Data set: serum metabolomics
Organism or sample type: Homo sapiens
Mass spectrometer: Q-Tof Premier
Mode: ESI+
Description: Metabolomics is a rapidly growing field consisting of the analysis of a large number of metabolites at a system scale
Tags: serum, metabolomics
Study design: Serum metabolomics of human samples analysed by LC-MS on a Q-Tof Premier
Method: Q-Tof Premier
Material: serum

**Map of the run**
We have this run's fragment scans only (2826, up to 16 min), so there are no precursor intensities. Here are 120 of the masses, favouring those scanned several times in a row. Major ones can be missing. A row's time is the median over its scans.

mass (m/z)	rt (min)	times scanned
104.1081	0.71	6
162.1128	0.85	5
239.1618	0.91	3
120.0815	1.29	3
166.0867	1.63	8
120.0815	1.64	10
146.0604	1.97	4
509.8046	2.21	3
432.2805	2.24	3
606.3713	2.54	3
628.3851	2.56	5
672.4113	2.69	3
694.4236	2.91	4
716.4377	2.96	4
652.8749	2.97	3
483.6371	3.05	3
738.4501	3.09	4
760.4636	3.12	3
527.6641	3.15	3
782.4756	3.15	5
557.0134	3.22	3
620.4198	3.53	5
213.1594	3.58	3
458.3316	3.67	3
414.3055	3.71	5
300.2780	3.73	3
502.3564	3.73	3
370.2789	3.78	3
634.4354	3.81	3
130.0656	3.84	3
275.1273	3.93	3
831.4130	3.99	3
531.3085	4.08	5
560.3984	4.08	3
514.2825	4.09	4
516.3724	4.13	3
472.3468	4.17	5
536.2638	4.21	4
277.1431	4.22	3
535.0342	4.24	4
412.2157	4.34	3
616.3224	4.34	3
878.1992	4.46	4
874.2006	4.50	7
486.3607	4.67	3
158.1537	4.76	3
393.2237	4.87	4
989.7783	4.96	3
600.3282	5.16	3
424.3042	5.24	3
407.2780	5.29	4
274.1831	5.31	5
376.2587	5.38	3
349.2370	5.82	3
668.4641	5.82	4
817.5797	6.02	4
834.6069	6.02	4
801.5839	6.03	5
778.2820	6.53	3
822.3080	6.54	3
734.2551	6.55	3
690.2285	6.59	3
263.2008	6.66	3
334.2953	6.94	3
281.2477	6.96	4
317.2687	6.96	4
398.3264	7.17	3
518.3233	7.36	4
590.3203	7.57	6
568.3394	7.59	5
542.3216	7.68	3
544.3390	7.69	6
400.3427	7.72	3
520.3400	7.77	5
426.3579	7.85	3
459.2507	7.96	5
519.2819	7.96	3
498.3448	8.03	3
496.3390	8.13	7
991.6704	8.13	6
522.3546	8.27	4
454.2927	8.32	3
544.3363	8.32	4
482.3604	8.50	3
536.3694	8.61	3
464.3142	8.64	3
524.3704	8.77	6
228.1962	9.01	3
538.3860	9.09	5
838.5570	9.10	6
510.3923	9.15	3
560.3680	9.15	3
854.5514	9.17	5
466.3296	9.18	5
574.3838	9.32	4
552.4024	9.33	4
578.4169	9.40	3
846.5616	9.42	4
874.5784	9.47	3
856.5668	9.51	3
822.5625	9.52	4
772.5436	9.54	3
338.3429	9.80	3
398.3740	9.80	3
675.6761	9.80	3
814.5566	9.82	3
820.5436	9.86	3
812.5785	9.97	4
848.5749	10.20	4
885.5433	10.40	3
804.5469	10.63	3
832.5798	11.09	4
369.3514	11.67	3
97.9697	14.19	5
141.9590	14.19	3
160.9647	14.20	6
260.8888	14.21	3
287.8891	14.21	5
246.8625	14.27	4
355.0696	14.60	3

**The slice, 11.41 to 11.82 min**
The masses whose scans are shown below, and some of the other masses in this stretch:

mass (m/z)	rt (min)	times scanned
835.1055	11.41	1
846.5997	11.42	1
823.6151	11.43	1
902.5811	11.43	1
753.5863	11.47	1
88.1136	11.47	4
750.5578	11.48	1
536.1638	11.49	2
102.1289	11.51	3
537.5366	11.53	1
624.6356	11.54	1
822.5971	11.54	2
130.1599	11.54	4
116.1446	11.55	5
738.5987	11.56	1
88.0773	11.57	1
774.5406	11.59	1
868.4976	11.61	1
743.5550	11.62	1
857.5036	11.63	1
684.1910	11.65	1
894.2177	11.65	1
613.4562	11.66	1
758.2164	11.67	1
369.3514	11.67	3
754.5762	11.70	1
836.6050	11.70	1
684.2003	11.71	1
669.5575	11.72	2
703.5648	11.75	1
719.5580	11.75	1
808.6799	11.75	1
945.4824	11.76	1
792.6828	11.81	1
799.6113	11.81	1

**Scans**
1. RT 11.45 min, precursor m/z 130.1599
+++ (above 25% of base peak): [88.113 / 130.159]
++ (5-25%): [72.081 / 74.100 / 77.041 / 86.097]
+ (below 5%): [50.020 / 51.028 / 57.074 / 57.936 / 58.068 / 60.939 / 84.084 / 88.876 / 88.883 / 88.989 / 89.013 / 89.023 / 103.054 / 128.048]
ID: Tentative composition C8H20N+.
Fragment ions: 72.081 = C4H10N+; 86.097 = C5H12N+; 88.113 = C5H14N+; 130.159 = precursor

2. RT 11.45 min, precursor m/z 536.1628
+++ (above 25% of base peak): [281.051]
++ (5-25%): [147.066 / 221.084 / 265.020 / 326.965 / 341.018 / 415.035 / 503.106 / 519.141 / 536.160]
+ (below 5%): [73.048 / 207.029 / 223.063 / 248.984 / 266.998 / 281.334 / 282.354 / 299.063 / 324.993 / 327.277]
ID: Likely siloxane background ion.

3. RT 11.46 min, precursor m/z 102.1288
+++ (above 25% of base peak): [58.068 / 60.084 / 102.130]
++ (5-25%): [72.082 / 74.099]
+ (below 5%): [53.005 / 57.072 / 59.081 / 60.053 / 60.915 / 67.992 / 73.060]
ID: Mass differences fit C2H4 to 74.099. By mass alone: 72.082 C4H10N+.

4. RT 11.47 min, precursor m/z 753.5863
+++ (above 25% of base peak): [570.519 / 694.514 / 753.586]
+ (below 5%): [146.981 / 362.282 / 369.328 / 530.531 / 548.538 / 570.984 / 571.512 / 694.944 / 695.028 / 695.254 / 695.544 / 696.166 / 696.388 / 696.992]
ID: Lipid SM 36:1;O2 (C41H83N2O6P, [M+Na]+); chains and positions are not fixed.
Fragment ions: 694.514 = C38H74NNaO6P+; 753.586 = precursor

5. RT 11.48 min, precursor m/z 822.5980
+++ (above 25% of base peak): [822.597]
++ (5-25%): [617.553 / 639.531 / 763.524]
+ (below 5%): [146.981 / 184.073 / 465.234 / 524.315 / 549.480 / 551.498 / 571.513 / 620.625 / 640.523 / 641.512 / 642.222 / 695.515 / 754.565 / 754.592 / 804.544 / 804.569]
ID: Tentative composition C47H85NO8P+. The call may need more than this one scan.
Fragment ions: 184.073 = C5H15NO4P+; 571.513 = C38H67O3+; 617.553 = C40H73O4+; 695.515 = C44H72O4P+; 763.524 = C44H76O8P+; 822.597 = precursor

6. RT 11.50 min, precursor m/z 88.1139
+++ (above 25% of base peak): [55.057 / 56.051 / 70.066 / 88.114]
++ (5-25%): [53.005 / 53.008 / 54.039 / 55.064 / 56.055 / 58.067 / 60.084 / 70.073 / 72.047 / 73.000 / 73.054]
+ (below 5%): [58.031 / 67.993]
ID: By mass alone: 58.067 C3H8N+.

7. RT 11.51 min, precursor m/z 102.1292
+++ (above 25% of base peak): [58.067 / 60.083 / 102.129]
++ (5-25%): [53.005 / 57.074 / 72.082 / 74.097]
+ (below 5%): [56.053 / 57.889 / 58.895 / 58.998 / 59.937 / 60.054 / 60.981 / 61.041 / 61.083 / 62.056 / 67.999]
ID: Mass differences fit C2H4 to 74.097, C3H6 to 60.083. By mass alone: 74.097 C4H12N+, 72.082 C4H10N+.

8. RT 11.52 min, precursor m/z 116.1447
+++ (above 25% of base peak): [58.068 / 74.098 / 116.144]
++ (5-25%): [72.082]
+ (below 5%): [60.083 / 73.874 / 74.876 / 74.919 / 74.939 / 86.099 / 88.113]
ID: Mass differences fit C3H6 to 74.098. By mass alone: 72.082 C4H10N+.

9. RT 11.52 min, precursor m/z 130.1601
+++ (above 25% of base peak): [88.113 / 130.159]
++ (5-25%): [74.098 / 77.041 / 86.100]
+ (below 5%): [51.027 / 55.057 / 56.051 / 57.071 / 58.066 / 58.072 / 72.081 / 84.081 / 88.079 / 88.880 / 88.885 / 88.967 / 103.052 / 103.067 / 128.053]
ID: Mass differences fit C3H6 to 88.113. By mass alone: 88.113 C5H14N+, 74.098 C4H12N+.

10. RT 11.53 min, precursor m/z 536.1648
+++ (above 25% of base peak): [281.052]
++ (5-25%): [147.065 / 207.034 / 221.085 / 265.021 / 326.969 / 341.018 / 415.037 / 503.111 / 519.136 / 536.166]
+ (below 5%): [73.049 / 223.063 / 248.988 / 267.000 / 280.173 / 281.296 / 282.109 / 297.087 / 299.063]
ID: Likely siloxane background ion.

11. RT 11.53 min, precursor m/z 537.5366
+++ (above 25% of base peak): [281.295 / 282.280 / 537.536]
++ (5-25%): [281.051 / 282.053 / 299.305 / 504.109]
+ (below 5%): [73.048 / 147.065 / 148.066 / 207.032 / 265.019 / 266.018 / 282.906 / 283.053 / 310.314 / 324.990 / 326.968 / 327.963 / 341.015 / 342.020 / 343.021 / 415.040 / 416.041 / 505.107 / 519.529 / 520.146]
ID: Tentatively N-[2-(hexadecanoylamino)ethyl]hexadecanamide, CCCCCCCCCCCCCCCC(=O)NCCNC(=O)CCCCCCCCCCCCCCC or a related isomer (C34H68N2O2, [M+H]+).
Fragment ions: 281.295 = C18H37N2+; 282.280 = C18H36NO+; 299.305 = C18H39N2O+; 537.536 = precursor

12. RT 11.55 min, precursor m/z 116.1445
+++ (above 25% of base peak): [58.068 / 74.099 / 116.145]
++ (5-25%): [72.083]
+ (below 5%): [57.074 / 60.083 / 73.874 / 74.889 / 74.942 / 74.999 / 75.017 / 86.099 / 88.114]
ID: Tentative composition C7H18N+. Some main peaks are unassigned, so the spectrum may be mixed.

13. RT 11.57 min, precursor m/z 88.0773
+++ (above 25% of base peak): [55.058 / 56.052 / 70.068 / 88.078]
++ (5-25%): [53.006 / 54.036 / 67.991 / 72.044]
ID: Mass differences fit H2O to 70.068, CH4O to 56.052. By mass alone: 72.044 C3H6NO+.

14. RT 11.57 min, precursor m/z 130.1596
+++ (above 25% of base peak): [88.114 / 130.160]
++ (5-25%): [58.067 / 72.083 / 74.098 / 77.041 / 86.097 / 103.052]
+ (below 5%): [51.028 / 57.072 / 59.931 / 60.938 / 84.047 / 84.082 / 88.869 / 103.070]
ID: Tentative composition C8H20N+.
Fragment ions: 86.097 = C5H12N+; 88.114 = C5H14N+; 130.160 = precursor

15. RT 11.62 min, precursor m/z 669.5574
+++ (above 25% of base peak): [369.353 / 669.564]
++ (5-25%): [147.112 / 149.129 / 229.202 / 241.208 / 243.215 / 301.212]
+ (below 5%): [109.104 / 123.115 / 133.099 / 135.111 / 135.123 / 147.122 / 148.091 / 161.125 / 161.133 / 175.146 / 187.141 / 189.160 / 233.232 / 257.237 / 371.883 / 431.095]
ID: Tentatively the lipid CE 18:3 (C45H74O2, [M+Na]+).

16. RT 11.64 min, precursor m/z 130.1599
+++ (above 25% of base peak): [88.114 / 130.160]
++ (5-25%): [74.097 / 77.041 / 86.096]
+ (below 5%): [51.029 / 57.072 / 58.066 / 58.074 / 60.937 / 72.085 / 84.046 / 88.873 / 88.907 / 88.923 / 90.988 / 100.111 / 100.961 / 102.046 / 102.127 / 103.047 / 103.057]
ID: Tentative composition C8H20N+. Class: Organonitrogen compounds.
Fragment ions: 74.097 = C4H12N+; 86.096 = C5H12N+; 88.114 = C5H14N+; 130.160 = precursor

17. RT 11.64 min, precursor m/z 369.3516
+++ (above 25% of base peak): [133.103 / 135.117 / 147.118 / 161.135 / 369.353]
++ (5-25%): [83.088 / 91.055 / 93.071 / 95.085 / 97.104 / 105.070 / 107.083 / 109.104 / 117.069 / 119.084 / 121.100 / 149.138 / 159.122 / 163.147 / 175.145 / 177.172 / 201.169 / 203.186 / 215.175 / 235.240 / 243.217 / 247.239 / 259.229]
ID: Composition C27H45+; not identified further.

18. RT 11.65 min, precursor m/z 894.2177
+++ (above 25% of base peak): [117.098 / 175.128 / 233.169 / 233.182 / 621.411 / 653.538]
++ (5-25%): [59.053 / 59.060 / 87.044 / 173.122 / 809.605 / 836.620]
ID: By mass alone: 87.044 C4H7O2+, 59.060 C2H7N2+.

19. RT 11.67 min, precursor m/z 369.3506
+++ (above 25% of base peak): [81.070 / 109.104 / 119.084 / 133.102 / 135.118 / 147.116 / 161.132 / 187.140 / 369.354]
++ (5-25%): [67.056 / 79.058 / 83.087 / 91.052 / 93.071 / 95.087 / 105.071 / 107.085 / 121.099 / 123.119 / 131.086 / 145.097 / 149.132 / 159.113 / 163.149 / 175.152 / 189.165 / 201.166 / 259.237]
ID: Composition C27H45+; not identified further.
Fragment ions: 67.056 = C5H7+; 81.070 = C6H9+; 83.087 = C6H11+; 93.071 = C7H9+; 95.087 = C7H11+; 105.071 = C8H9+; 107.085 = C8H11+; 123.119 = C9H15+; 131.086 = C10H11+; 133.102 = C10H13+; 135.118 = C10H15+; 149.132 = C11H17+; 161.132 = C12H17+; 163.149 = C12H19+; 189.165 = C14H21+; 201.166 = C15H21+; 369.354 = precursor
Ranked candidates: 0.10 5-beta-cholestan-3-beta,6-beta-diol, CC(C)CCCC(C)C1CCC2C3CC(O)C4CC(O)CCC4(C)C3CCC12C as [M+H-2H2O]+; 0.04 CC(C)CCCC(C)C1CCC2C3C=CC4=CCCCC4(C)C3CCC12C as [M+H]+; 0.04 CCCCCCC(C)C1CCC2C3CC=C4CC(O)CCC4(C)C3CCC12C as [M+H-H2O]+; 0.03 Cholesterol, CC(C)CCCC(C)C1CCC2C3CC=C4CC(O)CCC4(C)C3CCC12C as [M+H-H2O]+; 0.79 other

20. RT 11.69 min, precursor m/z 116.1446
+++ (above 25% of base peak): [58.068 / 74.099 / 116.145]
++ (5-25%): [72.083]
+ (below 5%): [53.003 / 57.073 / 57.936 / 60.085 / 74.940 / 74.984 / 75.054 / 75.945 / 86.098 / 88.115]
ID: Tentative composition C7H18N+. Some main peaks are unassigned, so the spectrum may be mixed.

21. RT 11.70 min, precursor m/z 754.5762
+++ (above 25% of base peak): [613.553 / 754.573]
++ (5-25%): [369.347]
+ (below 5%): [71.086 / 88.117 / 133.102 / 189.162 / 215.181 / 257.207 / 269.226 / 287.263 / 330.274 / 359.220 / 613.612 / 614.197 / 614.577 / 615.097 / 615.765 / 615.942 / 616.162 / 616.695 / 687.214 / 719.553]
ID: Tentative composition C43H81NO7P+. Class: Glycerophospholipids.

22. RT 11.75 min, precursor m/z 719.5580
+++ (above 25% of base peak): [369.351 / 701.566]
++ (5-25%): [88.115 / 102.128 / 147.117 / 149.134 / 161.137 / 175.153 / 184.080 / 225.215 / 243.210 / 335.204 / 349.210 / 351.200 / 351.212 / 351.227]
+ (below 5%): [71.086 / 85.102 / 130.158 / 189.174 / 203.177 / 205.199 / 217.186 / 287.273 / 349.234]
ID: Tentative composition C47H75O5+.
Fragment ions: 147.117 = C11H15+; 149.134 = C11H17+; 243.210 = C18H27+; 335.204 = C23H27O2+; 351.200 = C23H27O3+; 351.212 = C27H27+; 369.351 = C27H45+
Ranked candidates for C47H74O5 [M+H]+: 0.23 COC(=O)c1ccc(C(=O)OC)c(CCCCCCCCCCOC2CCC3(C)C(=CCC4C3CCC3(C)C(C(C)CCCC(C)C)CCC43)C2)c1; 0.77 other

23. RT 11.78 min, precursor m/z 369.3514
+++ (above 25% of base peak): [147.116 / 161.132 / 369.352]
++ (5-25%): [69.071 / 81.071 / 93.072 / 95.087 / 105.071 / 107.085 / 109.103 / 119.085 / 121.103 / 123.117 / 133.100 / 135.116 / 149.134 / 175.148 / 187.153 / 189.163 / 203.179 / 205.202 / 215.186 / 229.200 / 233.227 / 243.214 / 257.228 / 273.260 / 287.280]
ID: Composition C27H45+; not identified further. Class: Steroids and steroid derivatives.
Fragment ions: 69.071 = C5H9+; 81.071 = C6H9+; 95.087 = C7H11+; 105.071 = C8H9+; 107.085 = C8H11+; 109.103 = C8H13+; 119.085 = C9H11+; 123.117 = C9H15+; 147.116 = C11H15+; 149.134 = C11H17+; 175.148 = C13H19+; 189.163 = C14H21+; 203.179 = C15H23+; 233.227 = C17H29+; 257.228 = C19H29+; 273.260 = C20H33+; 369.352 = precursor

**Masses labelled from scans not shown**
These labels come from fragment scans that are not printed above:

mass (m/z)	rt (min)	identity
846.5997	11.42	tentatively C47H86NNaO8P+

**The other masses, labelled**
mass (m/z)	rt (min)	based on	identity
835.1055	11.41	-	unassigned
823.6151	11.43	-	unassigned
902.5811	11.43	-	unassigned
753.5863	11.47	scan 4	SM 36:1;O2, C41H83N2O6P [M+Na]+
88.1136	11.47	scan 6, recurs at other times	unassigned (perhaps background, or a peak's tail)
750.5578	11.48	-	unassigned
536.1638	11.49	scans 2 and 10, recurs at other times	probably a siloxane background ion (perhaps background, or a peak's tail)
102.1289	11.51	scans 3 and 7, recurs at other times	unassigned (perhaps background, or a peak's tail)
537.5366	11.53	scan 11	tentatively N-[2-(hexadecanoylamino)ethyl]hexadecanamide or an isomer, C34H68N2O2 [M+H]+, usually a lab contaminant
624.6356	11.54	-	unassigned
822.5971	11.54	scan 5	tentatively C47H85NO8P+
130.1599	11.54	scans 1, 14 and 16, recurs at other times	tentatively C8H20N+ (perhaps background, or a peak's tail)
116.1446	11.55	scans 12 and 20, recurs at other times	tentatively C7H18N+ (the spectrum may be mixed) (perhaps background, or a peak's tail)
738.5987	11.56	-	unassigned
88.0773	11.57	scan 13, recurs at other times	unassigned (perhaps background, or a peak's tail)
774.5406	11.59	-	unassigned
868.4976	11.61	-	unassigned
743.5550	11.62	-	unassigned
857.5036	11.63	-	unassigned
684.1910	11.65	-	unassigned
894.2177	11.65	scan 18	unassigned
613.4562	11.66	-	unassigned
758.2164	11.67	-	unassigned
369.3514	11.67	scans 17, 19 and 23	probably C27H45+
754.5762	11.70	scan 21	tentatively C43H81NO7P+
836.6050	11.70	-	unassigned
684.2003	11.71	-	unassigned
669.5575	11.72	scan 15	tentatively CE 18:3, C45H74O2 [M+Na]+
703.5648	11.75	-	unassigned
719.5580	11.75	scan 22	tentatively C47H75O5+
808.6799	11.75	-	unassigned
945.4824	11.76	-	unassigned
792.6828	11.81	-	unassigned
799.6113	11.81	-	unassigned